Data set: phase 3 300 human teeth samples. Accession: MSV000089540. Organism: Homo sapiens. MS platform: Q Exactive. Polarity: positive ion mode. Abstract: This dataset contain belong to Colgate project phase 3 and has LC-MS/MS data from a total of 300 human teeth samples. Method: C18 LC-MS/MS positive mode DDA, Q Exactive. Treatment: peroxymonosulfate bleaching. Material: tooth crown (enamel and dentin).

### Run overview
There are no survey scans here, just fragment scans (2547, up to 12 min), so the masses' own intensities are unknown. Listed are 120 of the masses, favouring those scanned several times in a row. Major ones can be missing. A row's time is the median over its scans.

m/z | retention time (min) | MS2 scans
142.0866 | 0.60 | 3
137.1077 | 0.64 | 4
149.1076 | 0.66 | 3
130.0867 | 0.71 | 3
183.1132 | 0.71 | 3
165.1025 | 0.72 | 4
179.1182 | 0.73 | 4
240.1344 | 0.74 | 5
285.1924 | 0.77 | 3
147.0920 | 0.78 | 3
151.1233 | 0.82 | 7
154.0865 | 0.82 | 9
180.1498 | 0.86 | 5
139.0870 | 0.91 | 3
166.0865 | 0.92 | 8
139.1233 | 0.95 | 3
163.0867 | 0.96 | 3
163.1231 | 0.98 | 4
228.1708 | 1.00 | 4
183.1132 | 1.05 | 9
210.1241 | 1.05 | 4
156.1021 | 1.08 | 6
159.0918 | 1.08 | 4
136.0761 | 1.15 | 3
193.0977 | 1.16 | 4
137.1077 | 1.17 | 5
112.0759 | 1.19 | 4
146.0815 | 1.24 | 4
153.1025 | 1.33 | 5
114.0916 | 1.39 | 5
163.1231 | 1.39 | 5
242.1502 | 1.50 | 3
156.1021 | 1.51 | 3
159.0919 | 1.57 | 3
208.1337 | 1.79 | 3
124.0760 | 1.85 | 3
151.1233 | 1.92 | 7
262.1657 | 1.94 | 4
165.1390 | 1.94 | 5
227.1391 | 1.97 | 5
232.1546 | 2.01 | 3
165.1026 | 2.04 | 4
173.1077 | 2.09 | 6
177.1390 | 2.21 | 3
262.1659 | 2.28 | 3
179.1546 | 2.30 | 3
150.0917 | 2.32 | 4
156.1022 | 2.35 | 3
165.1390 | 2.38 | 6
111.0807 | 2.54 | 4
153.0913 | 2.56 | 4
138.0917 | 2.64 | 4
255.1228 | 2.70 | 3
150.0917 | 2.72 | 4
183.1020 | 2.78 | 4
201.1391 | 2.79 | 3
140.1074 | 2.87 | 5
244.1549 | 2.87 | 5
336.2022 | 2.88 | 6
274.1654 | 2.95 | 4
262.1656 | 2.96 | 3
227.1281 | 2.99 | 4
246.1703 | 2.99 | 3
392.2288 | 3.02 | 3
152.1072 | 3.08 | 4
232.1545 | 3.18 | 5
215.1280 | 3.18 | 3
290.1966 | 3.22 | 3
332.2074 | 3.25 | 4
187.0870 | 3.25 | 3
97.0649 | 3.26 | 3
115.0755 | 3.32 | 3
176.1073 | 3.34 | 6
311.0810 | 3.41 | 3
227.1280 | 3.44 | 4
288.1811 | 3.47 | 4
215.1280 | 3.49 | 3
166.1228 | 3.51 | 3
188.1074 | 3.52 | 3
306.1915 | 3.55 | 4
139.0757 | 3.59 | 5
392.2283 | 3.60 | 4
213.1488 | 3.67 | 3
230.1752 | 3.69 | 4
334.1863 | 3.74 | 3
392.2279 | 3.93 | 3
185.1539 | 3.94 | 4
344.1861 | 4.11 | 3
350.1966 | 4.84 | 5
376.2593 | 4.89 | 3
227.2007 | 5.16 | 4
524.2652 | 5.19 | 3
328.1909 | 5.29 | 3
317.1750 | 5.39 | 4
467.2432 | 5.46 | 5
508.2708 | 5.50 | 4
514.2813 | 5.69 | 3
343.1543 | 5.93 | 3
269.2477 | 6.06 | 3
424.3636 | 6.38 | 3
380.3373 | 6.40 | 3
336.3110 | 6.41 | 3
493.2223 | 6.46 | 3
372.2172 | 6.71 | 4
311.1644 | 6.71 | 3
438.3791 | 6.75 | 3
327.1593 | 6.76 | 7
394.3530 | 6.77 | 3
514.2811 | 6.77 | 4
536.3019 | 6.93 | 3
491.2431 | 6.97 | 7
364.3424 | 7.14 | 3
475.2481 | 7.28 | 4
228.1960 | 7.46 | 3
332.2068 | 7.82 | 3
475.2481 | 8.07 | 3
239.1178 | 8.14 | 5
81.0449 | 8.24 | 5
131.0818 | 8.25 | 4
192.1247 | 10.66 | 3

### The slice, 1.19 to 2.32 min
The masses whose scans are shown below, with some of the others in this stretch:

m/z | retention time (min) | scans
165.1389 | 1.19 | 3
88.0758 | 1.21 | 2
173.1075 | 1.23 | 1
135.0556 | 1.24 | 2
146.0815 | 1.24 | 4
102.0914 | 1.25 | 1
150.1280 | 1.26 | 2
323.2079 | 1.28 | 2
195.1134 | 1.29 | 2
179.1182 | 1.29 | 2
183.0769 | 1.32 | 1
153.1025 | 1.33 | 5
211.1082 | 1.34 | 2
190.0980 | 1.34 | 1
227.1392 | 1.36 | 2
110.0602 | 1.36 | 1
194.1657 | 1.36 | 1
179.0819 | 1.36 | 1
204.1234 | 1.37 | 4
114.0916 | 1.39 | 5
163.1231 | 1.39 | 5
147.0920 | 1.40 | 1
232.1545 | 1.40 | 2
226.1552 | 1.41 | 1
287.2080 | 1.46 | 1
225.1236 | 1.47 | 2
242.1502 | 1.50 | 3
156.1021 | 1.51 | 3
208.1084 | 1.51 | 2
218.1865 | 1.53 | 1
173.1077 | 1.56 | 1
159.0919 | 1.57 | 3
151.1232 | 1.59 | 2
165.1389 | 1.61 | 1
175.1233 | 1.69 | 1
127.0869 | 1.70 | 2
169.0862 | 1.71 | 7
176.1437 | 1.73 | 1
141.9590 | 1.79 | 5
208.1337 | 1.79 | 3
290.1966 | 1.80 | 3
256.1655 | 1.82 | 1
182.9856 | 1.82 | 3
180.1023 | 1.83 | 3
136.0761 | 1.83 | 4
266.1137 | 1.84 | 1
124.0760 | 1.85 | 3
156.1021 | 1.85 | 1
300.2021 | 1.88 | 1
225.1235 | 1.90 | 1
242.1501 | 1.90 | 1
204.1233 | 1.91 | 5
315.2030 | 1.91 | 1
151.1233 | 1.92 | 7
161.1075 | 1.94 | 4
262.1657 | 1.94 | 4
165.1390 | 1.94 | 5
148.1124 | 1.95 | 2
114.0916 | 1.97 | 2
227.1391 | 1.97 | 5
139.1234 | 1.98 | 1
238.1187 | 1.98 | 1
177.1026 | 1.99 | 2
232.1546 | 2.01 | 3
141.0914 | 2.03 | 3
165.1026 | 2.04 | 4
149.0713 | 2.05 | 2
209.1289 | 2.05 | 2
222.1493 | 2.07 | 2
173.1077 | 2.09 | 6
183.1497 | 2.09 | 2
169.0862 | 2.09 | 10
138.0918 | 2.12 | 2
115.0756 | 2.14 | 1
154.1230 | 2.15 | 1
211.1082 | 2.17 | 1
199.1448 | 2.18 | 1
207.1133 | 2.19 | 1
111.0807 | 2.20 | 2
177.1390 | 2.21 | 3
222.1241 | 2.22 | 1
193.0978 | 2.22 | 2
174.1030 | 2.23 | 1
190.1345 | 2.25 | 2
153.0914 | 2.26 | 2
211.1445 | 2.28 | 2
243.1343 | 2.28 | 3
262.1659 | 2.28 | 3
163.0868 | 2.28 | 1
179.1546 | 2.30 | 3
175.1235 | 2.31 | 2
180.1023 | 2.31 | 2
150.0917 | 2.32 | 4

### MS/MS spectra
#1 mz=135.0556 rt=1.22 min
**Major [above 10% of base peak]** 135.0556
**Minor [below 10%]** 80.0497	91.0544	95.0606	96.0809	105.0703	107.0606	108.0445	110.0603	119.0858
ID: Ion formula C7H7N2O+; adduct and structure open.

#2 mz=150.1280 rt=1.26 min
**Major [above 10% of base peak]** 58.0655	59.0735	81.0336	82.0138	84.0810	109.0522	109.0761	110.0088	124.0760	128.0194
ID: Ion formula C10H16N+; adduct and structure open. A better scan would help confirm this. Some main peaks are unassigned, so the spectrum may be mixed.

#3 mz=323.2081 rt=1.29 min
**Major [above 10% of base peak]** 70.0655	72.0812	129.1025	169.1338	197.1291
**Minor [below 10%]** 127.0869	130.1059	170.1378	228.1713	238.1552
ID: Ion formula probably C16H27N4O3+.
Fragment ions:
- 70.0655: C4H8N+
- 72.0812: C4H10N+
- 129.1025: C6H13N2O+
- 169.1338: C9H17N2O+
- 197.1291: C10H17N2O2+
- 228.1713: C11H22N3O2+ loss of C5H5NO
- 238.1552: C12H20N3O2+ loss of C4H7NO

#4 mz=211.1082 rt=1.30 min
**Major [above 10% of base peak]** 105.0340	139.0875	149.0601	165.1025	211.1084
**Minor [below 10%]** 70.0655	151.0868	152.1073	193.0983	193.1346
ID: C10H15N2O3+; most likely C10H14N2O3 as [M+H]+. No structure assigned.
Fragment ions:
- 70.0655: C4H8N+
- 105.0340: C7H5O+
- 139.0875: C7H11N2O+ loss of C3H4O2
- 149.0601: C9H9O2+ loss of CH6N2O
- 151.0868: C8H11N2O+ loss of C2H4O2
- 152.1073: C9H14NO+ loss of CHNO2
- 165.1025: C9H13N2O+ loss of CH2O2
- 193.0983: C10H13N2O2+ loss of H2O
- 211.1084: C10H15N2O3+ (precursor)

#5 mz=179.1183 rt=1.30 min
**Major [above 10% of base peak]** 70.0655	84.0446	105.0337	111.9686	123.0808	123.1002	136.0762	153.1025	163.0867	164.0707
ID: Ion formula probably C10H15N2O+.
Fragment ions:
- 70.0655: C4H8N+
- 84.0446: C4H6NO+ loss of C6H9N
- 105.0337: C7H5O+ loss of C3H10N2
- 123.0808: C8H11O+ loss of C2H4N2
- 136.0762: C8H10NO+ loss of C2H5N
- 153.1025: C8H13N2O+ loss of C2H2
- 163.0867: C9H11N2O+ loss of CH4

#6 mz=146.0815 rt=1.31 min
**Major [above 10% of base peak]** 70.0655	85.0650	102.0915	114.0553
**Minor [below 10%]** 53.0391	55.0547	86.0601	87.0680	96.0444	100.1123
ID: C6H12NO3+; most likely C6H11NO3 as [M+H]+. No structure assigned.
Fragment ions:
- 53.0391: C4H5+ loss of C2H7NO3
- 70.0655: C4H8N+ loss of C2H4O3
- 85.0650: C5H9O+ loss of CH3NO2
- 96.0444: C5H6NO+
- 102.0915: C5H12NO+ loss of CO2
- 114.0553: C5H8NO2+ loss of CH4O

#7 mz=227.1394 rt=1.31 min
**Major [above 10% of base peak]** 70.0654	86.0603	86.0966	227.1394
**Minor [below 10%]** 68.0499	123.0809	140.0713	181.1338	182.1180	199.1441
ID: Tentatively cyclo(L-Leu-L-4-Hyp), CC(C)CC1NC(=O)C2CC(O)CN2C1=O or a related isomer (C11H18N2O3, [M+H]+). Class: Carboxylic acids and derivatives.
Ranked candidates for C11H18N2O3 [M+H]+:
- cyclo(L-Leu-L-4-Hyp), CC(C)CC1NC(=O)C2CC(O)CN2C1=O 0.20
- CC(C)CC1NC(=O)C2C(O)CCN2C1=O 0.09
- CCC(C)C1NC(=O)C2CC(O)CN2C1=O 0.04
- not listed 0.67
Fragment ions:
- 68.0499: C4H6N+
- 70.0654: C4H8N+
- 86.0603: C4H8NO+
- 86.0966: C5H12N+
- 123.0809: C8H11O+
- 140.0713: C7H10NO2+ loss of C4H9NO
- 181.1338: C10H17N2O+ loss of CH2O2
- 182.1180: C10H16NO2+ loss of CH3NO
- 199.1441: C10H19N2O2+ loss of CO
- 227.1394: C11H19N2O3+ (precursor)

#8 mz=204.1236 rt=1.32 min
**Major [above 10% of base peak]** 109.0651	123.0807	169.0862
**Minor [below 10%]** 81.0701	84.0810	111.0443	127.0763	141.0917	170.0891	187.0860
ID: C9H18NO4+; most likely C9H14O4 as [M+NH4]+. No structure assigned. Class: Lactones.
Ranked candidates for C9H14O4 [M+NH4]+:
- 3-(2,2-dimethyl-5-oxooxolan-3-yl)propanoic acid, CC1(C)OC(=O)CC1CCC(=O)O 0.06
- 3-hydroxy-5,5-dimethyl-3-(2-oxopropyl)oxolan-2-one, CC(=O)CC1(O)CC(C)(C)OC1=O 0.04
- not listed 0.90
Fragment ions:
- 81.0701: C6H9+
- 109.0651: C7H9O+
- 111.0443: C6H7O2+
- 123.0807: C8H11O+
- 127.0763: C7H11O2+ loss of C2H7NO2
- 141.0917: C8H13O2+ loss of CH5NO2
- 169.0862: C9H13O3+ loss of H2O + NH3

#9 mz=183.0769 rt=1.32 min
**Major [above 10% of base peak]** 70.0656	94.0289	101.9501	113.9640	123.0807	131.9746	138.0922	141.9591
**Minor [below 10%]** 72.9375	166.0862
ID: C8H11N2O3+; most likely C8H10N2O3 as [M+H]+. No structure assigned. Some main peaks are unassigned, so the spectrum may be mixed.

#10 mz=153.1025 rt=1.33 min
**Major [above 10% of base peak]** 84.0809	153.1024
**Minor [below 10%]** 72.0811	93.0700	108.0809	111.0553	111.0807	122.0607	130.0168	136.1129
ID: Ion formula C8H13N2O+; adduct and structure open.
Fragment ions:
- 72.0811: C4H10N+ loss of C4H3NO
- 84.0809: C5H10N+ loss of C3H3NO
- 93.0700: C7H9+ loss of CH4N2O
- 108.0809: C7H10N+ loss of CH3NO
- 111.0553: C5H7N2O+ loss of C3H6
- 111.0807: C7H11O+ loss of CH2N2
- 122.0607: C7H8NO+ loss of CH5N
- 153.1024: C8H13N2O+ (precursor)

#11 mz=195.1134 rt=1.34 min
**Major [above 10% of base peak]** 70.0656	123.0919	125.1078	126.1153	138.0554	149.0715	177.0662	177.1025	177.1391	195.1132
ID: C10H15N2O2+; most likely C10H14N2O2 as [M+H]+. No structure assigned.
Ranked candidates for C10H14N2O2 [M+H]+:
- O=C1C2CCCN2C(=O)C2CCCN12 0.27
- C=CCC1NC(=O)C2CCCN2C1=O 0.04
- not listed 0.69
Fragment ions:
- 70.0656: C4H8N+
- 123.0919: C7H11N2+ loss of C3H4O2
- 125.1078: C7H13N2+ loss of C3H2O2
- 138.0554: C7H8NO2+ loss of C3H7N
- 149.0715: C8H9N2O+ loss of C2H6O
- 177.1025: C10H13N2O+ loss of H2O
- 195.1132: C10H15N2O2+ (precursor)

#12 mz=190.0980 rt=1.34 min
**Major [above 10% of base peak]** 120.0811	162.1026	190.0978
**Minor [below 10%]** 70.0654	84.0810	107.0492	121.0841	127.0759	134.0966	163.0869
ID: Ion formula C10H12N3O+; adduct and structure open. A better scan would help confirm this.
Fragment ions:
- 70.0654: C4H8N+
- 120.0811: C8H10N+ loss of C2H2N2O
- 162.1026: C9H12N3+ loss of CO
- 190.0978: C10H12N3O+ (precursor)

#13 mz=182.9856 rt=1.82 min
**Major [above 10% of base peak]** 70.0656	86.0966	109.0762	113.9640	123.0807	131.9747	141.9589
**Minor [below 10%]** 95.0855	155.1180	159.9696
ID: Reads as iron adduct ion (FeC5H7N2O2+).

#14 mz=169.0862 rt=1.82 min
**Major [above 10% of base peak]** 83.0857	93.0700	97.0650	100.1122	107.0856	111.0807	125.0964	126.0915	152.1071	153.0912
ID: Mass differences fit CO2 to 125.0964, C3H2O3 to 83.0857. Small ions: 125.0964 C8H13O+, 111.0807 C7H11O+, 107.0856 C8H11+, 97.0650 C6H9O+, 93.0700 C7H9+, 83.0857 C6H11+. No confident formula. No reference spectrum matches.

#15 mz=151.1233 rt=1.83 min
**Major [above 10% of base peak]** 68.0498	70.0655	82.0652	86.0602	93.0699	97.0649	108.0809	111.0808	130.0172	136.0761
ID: Ion formula probably C9H15N2+. Some main peaks are unassigned, so the spectrum may be mixed.

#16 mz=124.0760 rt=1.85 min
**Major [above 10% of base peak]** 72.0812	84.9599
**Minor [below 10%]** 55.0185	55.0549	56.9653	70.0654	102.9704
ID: Ion formula probably C7H10NO+. A better scan would help confirm this. Some main peaks are unassigned, so the spectrum may be mixed.

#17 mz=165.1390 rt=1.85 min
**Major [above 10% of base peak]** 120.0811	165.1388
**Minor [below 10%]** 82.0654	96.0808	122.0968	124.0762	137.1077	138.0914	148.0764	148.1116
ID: Ion formula probably C10H17N2+.
Fragment ions:
- 82.0654: C5H8N+ loss of C5H9N
- 96.0808: C6H10N+ loss of C4H7N
- 120.0811: C8H10N+ loss of C2H7N
- 122.0968: C8H12N+ loss of C2H5N
- 137.1077: C8H13N2+ loss of C2H4
- 148.1116: C10H14N+ loss of NH3
- 165.1388: C10H17N2+ (precursor)

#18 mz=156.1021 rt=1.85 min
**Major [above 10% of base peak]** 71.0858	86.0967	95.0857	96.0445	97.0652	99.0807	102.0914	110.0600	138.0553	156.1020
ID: C8H14NO2+; most likely C8H13NO2 as [M+H]+. No structure assigned.
Fragment ions:
- 71.0858: C5H11+ loss of C3H3NO2
- 86.0967: C5H12N+ loss of C3H2O2
- 95.0857: C7H11+ loss of CH3NO2
- 96.0445: C5H6NO+ loss of C3H8O
- 97.0652: C6H9O+ loss of C2H5NO
- 99.0807: C6H11O+ loss of C2H3NO
- 102.0914: C5H12NO+ loss of C3H2O
- 110.0600: C6H8NO+ loss of C2H6O
- 156.1020: C8H14NO2+ (precursor)

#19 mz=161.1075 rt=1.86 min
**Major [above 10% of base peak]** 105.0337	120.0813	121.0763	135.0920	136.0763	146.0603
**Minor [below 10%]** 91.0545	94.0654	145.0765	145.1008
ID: Ion formula probably C10H13N2+. Some main peaks are unassigned, so the spectrum may be mixed.

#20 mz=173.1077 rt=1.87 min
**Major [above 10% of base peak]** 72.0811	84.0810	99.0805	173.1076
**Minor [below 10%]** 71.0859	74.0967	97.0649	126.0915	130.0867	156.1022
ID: Ion formula probably C11H13N2+.

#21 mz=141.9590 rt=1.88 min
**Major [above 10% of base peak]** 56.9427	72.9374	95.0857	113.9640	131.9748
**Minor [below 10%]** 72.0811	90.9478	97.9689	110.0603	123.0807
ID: Reads as iron adduct ion (FeC3H4NO2+).

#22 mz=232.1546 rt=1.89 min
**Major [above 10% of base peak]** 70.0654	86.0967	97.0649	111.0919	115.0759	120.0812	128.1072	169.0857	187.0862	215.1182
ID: Mass differences fit C6H10O4 to 86.0967. Small ions: 128.1072 C7H14NO+, 115.0759 C6H11O2+, 111.0919 C6H11N2+, 97.0649 C6H9O+, 86.0967 C5H12N+, 70.0654 C4H8N+. No confident formula. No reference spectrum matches.

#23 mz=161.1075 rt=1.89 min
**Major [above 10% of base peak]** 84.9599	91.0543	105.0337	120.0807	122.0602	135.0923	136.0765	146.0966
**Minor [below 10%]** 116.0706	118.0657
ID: Ion formula probably C10H13N2+. A better scan would help confirm this. Some main peaks are unassigned, so the spectrum may be mixed.

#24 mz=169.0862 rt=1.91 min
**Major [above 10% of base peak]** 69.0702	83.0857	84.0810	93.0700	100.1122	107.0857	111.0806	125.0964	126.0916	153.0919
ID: Mass differences fit CO2 to 125.0964, C3H2O3 to 83.0857. Small ions: 125.0964 C8H13O+, 111.0806 C7H11O+, 107.0857 C8H11+, 93.0700 C7H9+, 83.0857 C6H11+, 69.0702 C5H9+. No confident formula. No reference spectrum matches.

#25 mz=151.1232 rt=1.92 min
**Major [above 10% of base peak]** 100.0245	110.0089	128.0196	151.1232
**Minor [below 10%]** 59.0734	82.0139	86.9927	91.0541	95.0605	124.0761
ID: Ion formula probably C9H15N2+. A better scan would help confirm this.

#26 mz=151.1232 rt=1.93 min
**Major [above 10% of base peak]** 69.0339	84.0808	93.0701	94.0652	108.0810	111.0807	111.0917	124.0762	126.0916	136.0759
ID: Ion formula probably C9H15N2+. A better scan would help confirm this.
Fragment ions:
- 84.0808: C5H10N+ loss of C4H5N
- 93.0701: C7H9+ loss of C2H6N2
- 94.0652: C6H8N+ loss of C3H7N
- 108.0810: C7H10N+ loss of C2H5N
- 111.0917: C6H11N2+ loss of C3H4

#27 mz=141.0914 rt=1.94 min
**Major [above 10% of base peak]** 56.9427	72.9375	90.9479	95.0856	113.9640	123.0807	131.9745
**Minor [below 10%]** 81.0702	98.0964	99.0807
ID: C8H13O2+; most likely C8H12O2 as [M+H]+. No structure assigned. Some main peaks are unassigned, so the spectrum may be mixed.

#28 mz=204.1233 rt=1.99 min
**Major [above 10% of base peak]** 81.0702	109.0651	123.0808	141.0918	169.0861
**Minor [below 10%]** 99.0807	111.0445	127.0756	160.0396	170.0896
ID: Ion formula C9H18NO4+; adduct and structure open. Class: Lactones.
Fragment ions:
- 81.0702: C6H9+
- 99.0807: C6H11O+
- 109.0651: C7H9O+
- 111.0445: C6H7O2+
- 123.0808: C8H11O+
- 127.0756: C7H11O2+ loss of C2H7NO2
- 141.0918: C8H13O2+ loss of CH5NO2
- 169.0861: C9H13O3+ loss of H2O + NH3

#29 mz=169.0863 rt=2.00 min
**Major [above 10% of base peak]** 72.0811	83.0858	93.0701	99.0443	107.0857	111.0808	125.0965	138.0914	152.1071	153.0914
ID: Ion formula C9H13O3+; adduct and structure open.
Fragment ions:
- 83.0858: C6H11+ loss of C3H2O3
- 93.0701: C7H9+ loss of C2H4O3
- 99.0443: C5H7O2+ loss of C4H6O
- 107.0857: C8H11+ loss of CH2O3
- 111.0808: C7H11O+ loss of C2H2O2
- 125.0965: C8H13O+ loss of CO2

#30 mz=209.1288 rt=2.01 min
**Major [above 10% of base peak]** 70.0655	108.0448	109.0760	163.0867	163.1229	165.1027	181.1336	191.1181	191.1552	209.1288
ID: Ion formula C11H17N2O2+; adduct and structure open.
Fragment ions:
- 70.0655: C4H8N+
- 108.0448: C6H6NO+
- 109.0760: C6H9N2+
- 163.0867: C9H11N2O+ loss of C2H6O
- 163.1229: C10H15N2+ loss of CH2O2
- 165.1027: C9H13N2O+ loss of C2H4O
- 181.1336: C10H17N2O+ loss of CO
- 191.1181: C11H15N2O+ loss of H2O
- 209.1288: C11H17N2O2+ (precursor)

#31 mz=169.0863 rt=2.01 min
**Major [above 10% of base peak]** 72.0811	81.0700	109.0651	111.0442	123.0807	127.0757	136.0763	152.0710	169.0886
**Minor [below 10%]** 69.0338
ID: Ion formula C9H13O3+; adduct and structure open.
Fragment ions:
- 69.0338: C4H5O+
- 81.0700: C6H9+ loss of C3H4O3
- 109.0651: C7H9O+ loss of C2H4O2
- 111.0442: C6H7O2+ loss of C3H6O
- 123.0807: C8H11O+ loss of CH2O2
- 127.0757: C7H11O2+ loss of C2H2O

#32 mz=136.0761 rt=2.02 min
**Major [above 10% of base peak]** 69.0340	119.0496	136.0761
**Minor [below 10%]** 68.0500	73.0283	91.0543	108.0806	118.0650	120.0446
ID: Ion formula C8H10NO+; adduct and structure open.
Fragment ions:
- 68.0500: C4H6N+ loss of C4H4O
- 69.0340: C4H5O+ loss of C4H5N
- 91.0543: C7H7+ loss of CH3NO
- 108.0806: C7H10N+ loss of CO
- 118.0650: C8H8N+ loss of H2O
- 119.0496: C8H7O+ loss of NH3
- 120.0446: C7H6NO+ loss of CH4
- 136.0761: C8H10NO+ (precursor)

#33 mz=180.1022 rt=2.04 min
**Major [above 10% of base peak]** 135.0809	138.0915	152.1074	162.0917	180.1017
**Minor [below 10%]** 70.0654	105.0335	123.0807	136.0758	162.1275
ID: Ion formula C10H14NO2+; adduct and structure open.
Fragment ions:
- 70.0654: C4H8N+
- 105.0335: C7H5O+ loss of C3H9NO
- 123.0807: C8H11O+ loss of C2H3NO
- 135.0809: C9H11O+ loss of CH3NO
- 136.0758: C8H10NO+ loss of C2H4O
- 138.0915: C8H12NO+ loss of C2H2O
- 152.1074: C9H14NO+ loss of CO
- 162.0917: C10H12NO+ loss of H2O
- 180.1017: C10H14NO2+ (precursor)

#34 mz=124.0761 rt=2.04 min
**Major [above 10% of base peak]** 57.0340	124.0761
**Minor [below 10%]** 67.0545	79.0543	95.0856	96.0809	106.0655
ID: Ion formula C7H10NO+; adduct and structure open.
Fragment ions:
- 57.0340: C3H5O+ loss of C4H5N
- 67.0545: C5H7+ loss of C2H3NO
- 79.0543: C6H7+ loss of CH3NO
- 96.0809: C6H10N+ loss of CO
- 106.0655: C7H8N+ loss of H2O
- 124.0761: C7H10NO+ (precursor)

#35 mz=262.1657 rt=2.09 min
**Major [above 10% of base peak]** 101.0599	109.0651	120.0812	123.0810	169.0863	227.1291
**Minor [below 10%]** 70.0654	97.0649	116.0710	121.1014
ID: C12H24NO5+; most likely C12H20O5 as [M+NH4]+. No structure assigned.
Fragment ions:
- 97.0649: C6H9O+
- 101.0599: C5H9O2+
- 109.0651: C7H9O+
- 121.1014: C9H13+
- 123.0810: C8H11O+
- 169.0863: C9H13O3+
- 227.1291: C12H19O4+ loss of H2O + NH3

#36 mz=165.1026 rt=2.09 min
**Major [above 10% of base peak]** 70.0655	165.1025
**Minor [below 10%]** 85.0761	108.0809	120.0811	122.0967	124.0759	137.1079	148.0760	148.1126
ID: Ion formula C9H13N2O+; adduct and structure open.
Fragment ions:
- 70.0655: C4H8N+ loss of C5H5NO
- 85.0761: C4H9N2+ loss of C5H4O
- 108.0809: C7H10N+ loss of C2H3NO
- 120.0811: C8H10N+ loss of CH3NO
- 122.0967: C8H12N+ loss of HNCO
- 124.0759: C7H10NO+ loss of C2H3N
- 137.1079: C8H13N2+ loss of CO
- 148.0760: C9H10NO+ loss of NH3
- 165.1025: C9H13N2O+ (precursor)

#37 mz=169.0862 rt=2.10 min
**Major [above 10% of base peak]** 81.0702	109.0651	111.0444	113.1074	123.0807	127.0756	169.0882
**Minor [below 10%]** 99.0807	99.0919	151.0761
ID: Ion formula C9H13O3+; adduct and structure open.
Fragment ions:
- 81.0702: C6H9+ loss of C3H4O3
- 99.0807: C6H11O+ loss of C3H2O2
- 109.0651: C7H9O+ loss of C2H4O2
- 111.0444: C6H7O2+ loss of C3H6O
- 123.0807: C8H11O+ loss of CH2O2
- 127.0756: C7H11O2+ loss of C2H2O
- 151.0761: C9H11O2+ loss of H2O
- 169.0882: C9H13O3+ (precursor)

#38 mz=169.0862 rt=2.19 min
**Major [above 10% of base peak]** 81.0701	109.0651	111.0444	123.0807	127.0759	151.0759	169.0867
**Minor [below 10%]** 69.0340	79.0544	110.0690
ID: Ion formula C9H13O3+; adduct and structure open.
Fragment ions:
- 69.0340: C4H5O+
- 79.0544: C6H7+ loss of C3H6O3
- 81.0701: C6H9+ loss of C3H4O3
- 109.0651: C7H9O+ loss of C2H4O2
- 111.0444: C6H7O2+ loss of C3H6O
- 123.0807: C8H11O+ loss of CH2O2
- 127.0759: C7H11O2+ loss of C2H2O
- 151.0759: C9H11O2+ loss of H2O
- 169.0867: C9H13O3+ (precursor)

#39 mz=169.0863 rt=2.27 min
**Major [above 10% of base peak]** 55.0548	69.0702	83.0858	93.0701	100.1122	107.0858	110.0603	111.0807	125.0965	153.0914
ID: Ion formula C9H13O3+; adduct and structure open.
Fragment ions:
- 55.0548: C4H7+
- 69.0702: C5H9+
- 83.0858: C6H11+ loss of C3H2O3
- 93.0701: C7H9+ loss of C2H4O3
- 107.0858: C8H11+ loss of CH2O3
- 111.0807: C7H11O+ loss of C2H2O2
- 125.0965: C8H13O+ loss of CO2

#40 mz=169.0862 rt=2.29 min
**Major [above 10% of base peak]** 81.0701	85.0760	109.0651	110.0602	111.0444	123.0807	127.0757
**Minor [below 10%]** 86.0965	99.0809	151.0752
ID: Ion formula C9H13O3+; adduct and structure open.
Fragment ions:
- 81.0701: C6H9+ loss of C3H4O3
- 99.0809: C6H11O+ loss of C3H2O2
- 109.0651: C7H9O+ loss of C2H4O2
- 111.0444: C6H7O2+ loss of C3H6O
- 123.0807: C8H11O+ loss of CH2O2
- 127.0757: C7H11O2+ loss of C2H2O
- 151.0752: C9H11O2+ loss of H2O

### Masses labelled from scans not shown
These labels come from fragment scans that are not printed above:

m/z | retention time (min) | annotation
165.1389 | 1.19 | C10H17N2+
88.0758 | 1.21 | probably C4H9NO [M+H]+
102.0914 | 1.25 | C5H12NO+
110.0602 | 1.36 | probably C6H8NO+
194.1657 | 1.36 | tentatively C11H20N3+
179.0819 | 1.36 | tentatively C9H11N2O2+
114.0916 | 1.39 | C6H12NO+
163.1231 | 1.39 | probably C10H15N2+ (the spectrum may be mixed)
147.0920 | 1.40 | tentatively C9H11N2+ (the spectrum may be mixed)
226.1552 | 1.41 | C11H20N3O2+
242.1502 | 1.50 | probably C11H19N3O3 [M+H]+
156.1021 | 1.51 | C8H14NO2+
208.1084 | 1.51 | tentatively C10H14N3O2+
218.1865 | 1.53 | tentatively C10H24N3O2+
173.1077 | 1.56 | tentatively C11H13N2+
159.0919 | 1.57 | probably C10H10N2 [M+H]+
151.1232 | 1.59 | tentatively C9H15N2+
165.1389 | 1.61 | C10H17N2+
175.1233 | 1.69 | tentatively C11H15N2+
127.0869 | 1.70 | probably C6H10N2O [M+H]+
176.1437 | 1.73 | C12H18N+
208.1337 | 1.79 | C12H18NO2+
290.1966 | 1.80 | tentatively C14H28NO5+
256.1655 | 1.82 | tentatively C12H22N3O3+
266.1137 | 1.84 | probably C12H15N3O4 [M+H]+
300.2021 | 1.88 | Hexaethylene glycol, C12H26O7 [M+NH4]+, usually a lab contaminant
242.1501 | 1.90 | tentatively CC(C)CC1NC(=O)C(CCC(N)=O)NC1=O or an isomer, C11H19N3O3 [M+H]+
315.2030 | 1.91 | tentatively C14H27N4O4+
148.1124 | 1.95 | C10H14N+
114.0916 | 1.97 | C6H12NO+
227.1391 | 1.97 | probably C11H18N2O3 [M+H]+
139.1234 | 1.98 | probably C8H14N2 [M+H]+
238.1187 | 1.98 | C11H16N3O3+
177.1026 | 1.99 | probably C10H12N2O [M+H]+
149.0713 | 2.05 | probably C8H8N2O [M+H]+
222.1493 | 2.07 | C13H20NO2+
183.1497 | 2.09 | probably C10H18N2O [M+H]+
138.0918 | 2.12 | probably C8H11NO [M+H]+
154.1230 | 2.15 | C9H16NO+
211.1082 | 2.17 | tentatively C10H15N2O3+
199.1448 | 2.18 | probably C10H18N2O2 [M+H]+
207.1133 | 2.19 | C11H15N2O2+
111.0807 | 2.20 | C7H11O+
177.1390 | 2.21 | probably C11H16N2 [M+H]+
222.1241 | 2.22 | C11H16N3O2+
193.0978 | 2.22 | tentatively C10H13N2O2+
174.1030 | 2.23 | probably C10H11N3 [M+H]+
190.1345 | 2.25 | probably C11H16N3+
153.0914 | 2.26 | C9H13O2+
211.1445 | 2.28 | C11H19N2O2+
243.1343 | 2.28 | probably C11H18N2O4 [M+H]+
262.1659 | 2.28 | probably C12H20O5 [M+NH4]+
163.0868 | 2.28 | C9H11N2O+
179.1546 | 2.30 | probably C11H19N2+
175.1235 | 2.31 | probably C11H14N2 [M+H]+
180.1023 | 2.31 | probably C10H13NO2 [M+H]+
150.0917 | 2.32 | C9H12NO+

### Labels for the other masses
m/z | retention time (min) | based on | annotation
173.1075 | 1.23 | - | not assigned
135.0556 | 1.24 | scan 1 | probably C7H7N2O+
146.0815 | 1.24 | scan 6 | probably C6H11NO3 [M+H]+
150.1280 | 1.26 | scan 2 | probably C10H16N+ (the spectrum may be mixed)
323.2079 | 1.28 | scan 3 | tentatively C16H27N4O3+
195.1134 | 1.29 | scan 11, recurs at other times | probably C10H14N2O2 [M+H]+ (perhaps background, or a peak's tail)
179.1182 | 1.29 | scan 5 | tentatively C10H15N2O+
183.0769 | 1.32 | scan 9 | probably C8H10N2O3 [M+H]+ (the spectrum may be mixed)
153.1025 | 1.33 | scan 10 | C8H13N2O+
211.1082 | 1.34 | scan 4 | probably C10H14N2O3 [M+H]+
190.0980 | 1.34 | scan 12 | probably C10H12N3O+
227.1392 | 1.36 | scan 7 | tentatively cyclo(L-Leu-L-4-Hyp) or an isomer, C11H18N2O3 [M+H]+
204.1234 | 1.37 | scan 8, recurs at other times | probably C9H14O4 [M+NH4]+ (perhaps background, or a peak's tail)
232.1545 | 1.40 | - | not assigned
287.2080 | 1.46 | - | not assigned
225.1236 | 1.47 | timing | probably [M+H-NH3]+ of the molecule that gives 242.1502 (C11H19N3O3)
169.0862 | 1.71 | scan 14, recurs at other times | not assigned (perhaps background, or a peak's tail)
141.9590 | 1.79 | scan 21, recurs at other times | probably an iron adduct ion (perhaps background, or a peak's tail)
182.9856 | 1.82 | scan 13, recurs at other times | probably an iron adduct ion (perhaps background, or a peak's tail)
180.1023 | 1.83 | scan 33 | C10H14NO2+
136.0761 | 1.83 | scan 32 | C8H10NO+
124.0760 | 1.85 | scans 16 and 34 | tentatively C7H10NO+ (the spectrum may be mixed)
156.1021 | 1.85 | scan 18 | probably C8H13NO2 [M+H]+
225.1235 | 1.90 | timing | probably [M+H-NH3]+ of the molecule that gives 242.1501 (tentatively CC(C)CC1NC(=O)C(CCC(N)=O)NC1=O or an isomer)
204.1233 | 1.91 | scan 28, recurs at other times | C9H18NO4+ (perhaps background, or a peak's tail)
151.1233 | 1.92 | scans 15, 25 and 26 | tentatively C9H15N2+ (the spectrum may be mixed)
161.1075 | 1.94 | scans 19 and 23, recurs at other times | tentatively C10H13N2+ (the spectrum may be mixed) (perhaps background, or a peak's tail)
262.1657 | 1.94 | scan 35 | probably C12H20O5 [M+NH4]+
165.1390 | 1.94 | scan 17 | tentatively C10H17N2+
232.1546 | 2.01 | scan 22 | not assigned
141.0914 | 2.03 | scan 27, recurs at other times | probably C8H12O2 [M+H]+ (the spectrum may be mixed) (perhaps background, or a peak's tail)
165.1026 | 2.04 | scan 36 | C9H13N2O+
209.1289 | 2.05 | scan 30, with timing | probably [M+H-H2O]+ of the molecule that gives 227.1391 (C11H18N2O3)
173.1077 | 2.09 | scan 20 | tentatively C11H13N2+
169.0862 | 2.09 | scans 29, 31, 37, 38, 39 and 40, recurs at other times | C9H13O3+ (perhaps background, or a peak's tail)
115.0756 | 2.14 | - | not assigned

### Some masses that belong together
- At 1.50 min, 2 masses probably come from one molecule, C11H19N3O3: 242.1502 [M+H]+ and 225.1236 [M+H-NH3]+.
- At 1.90 min, 2 masses probably come from one molecule, tentatively CC(C)CC1NC(=O)C(CCC(N)=O)NC1=O or an isomer (C11H19N3O3): 242.1501 [M+H]+ and 225.1235 [M+H-NH3]+.
- At 1.97 min, 2 masses probably come from one molecule, C11H18N2O3: 227.1391 [M+H]+ and 209.1289 [M+H-H2O]+.